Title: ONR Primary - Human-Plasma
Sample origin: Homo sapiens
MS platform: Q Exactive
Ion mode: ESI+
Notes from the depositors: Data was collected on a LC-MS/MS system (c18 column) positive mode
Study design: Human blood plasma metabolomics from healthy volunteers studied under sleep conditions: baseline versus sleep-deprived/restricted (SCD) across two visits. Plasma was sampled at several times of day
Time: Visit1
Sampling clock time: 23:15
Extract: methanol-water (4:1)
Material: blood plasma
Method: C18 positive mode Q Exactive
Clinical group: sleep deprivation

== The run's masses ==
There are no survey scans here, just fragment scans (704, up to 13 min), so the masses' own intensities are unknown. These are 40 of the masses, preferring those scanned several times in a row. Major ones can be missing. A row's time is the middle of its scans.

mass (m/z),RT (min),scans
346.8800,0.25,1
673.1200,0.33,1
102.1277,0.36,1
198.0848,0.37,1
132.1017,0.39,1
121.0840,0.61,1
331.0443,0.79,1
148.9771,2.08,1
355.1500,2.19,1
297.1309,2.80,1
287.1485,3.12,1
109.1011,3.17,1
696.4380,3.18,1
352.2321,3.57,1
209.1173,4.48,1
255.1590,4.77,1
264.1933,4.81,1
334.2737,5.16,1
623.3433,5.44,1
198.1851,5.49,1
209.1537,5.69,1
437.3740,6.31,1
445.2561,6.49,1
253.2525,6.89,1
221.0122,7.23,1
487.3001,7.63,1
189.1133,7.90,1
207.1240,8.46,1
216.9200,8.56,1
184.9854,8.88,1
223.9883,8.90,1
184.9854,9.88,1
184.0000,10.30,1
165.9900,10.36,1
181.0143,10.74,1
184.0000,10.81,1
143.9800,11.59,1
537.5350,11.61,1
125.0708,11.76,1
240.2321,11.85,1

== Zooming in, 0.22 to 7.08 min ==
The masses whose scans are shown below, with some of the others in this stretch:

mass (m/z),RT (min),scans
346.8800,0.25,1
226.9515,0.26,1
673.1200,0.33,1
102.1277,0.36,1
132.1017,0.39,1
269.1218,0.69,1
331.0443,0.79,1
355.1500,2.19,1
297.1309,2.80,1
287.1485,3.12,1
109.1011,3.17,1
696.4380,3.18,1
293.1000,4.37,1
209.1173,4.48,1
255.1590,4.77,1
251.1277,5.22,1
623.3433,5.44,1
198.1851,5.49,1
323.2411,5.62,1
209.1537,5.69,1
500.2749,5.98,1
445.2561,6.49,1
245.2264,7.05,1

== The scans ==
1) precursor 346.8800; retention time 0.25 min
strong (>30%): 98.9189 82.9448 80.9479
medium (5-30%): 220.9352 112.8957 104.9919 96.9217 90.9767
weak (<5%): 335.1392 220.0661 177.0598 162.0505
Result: Reads as inorganic or metal-containing ion.

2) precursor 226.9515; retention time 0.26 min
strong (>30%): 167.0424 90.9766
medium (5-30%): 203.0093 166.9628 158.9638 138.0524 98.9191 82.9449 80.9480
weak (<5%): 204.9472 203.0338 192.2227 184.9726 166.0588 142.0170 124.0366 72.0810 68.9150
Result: Reads as salt cluster ion.

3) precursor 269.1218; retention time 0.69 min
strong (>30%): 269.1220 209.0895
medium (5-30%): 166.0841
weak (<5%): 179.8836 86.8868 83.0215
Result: Ion C9H18N4NaO4+, likely [M+Na]+ of C9H18N4O4; structure open. Class: Carboxylic acids and derivatives.
Annotated peaks:
  269.1220 C9H18N4NaO4+ (precursor)
  209.0895 C8H14N2NaO3+ (CH4N2O lost)
  166.0841 C7H13NNaO2+
Candidates for C9H18N4O4 [M+Na]+, with the chance of each:
  CCOC(=O)C(N)CCCNC(=O)N(C)N=O (in silico) 12%
  not listed 88%

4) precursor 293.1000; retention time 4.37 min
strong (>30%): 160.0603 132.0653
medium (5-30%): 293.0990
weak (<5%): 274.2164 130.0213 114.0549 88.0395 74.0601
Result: Fragments with one fitting formula: 160.0603 C6H10NO4+, 132.0653 C5H10NO3+. No confident formula. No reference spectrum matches.

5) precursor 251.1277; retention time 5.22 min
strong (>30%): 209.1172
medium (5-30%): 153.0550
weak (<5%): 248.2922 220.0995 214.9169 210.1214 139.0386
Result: Composition C14H19O4+; not identified further.
Annotated peaks:
  209.1172 C12H17O3+ (C2H2O lost)
  153.0550 C8H9O3+ (C6H10O lost)
  139.0386 C7H7O3+
Candidates, with the chance of each:
  CCCCCc1oc(CCC(=O)O)c(C(=O)O)c1C as [M+H-H2O]+ 12%
  (7-methoxy-2,2-dimethyl-3,4-dihydrochromen-6-yl) acetate, COc1cc2c(cc1OC(C)=O)CCC(C)(C)O2 as [M+H]+ 10%
  not listed 78%

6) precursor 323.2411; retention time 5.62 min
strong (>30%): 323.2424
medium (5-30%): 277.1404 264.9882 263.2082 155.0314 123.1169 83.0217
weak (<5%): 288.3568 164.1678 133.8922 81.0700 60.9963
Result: Fragments with one fitting formula: 123.1169 C9H15+, 81.0700 C6H9+. No confident formula. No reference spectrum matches.

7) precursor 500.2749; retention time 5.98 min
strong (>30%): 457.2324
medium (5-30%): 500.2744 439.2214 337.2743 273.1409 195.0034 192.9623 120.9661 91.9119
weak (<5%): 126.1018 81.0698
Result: A weak lead: LPE 18:2, C23H44NO7P, [M+Na]+.
Annotated peaks:
  500.2744 C23H44NNaO7P+ (precursor)
  457.2324 C21H39NaO7P+ (C2H5N lost)
  439.2214 C21H37NaO6P+ (C2H7NO lost)
  337.2743 C21H37O3+
  195.0034 C3H9NaO6P+
  81.0698 C6H9+

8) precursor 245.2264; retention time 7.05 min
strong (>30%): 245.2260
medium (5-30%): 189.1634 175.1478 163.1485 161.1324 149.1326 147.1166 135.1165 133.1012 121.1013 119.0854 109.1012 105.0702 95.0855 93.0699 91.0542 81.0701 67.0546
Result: Composition C18H29+; not identified further.
Annotated peaks:
  245.2260 C18H29+ (precursor)
  189.1634 C14H21+ (C4H8 lost)
  175.1478 C13H19+ (C5H10 lost)
  163.1485 C12H19+ (C6H10 lost)
  161.1324 C12H17+ (C6H12 lost)
  149.1326 C11H17+ (C7H12 lost)
  147.1166 C11H15+ (C7H14 lost)
  135.1165 C10H15+
  133.1012 C10H13+
  121.1013 C9H13+
  119.0854 C9H11+
  109.1012 C8H13+
  105.0702 C8H9+
  95.0855 C7H11+
  93.0699 C7H9+
  91.0542 C7H7+
  81.0701 C6H9+
  67.0546 C5H7+

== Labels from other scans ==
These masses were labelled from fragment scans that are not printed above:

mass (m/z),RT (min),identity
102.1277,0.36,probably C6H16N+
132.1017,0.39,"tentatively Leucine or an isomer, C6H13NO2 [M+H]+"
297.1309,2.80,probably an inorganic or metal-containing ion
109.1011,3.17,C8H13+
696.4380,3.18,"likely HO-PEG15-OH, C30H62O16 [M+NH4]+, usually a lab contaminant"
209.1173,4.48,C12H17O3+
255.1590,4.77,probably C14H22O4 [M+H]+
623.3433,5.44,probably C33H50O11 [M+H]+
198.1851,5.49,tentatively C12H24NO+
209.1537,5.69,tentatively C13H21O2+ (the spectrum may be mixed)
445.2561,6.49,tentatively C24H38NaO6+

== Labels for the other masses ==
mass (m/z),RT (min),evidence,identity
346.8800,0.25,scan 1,probably an inorganic or metal-containing ion
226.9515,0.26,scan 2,probably a salt cluster ion
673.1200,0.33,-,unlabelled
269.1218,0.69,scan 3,probably C9H18N4O4 [M+Na]+
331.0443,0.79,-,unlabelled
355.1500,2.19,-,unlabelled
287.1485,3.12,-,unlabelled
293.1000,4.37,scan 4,unlabelled
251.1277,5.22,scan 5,C14H19O4+
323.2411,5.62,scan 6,unlabelled
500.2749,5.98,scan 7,"tentatively LPE 18:2, C23H44NO7P [M+Na]+"
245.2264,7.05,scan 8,C18H29+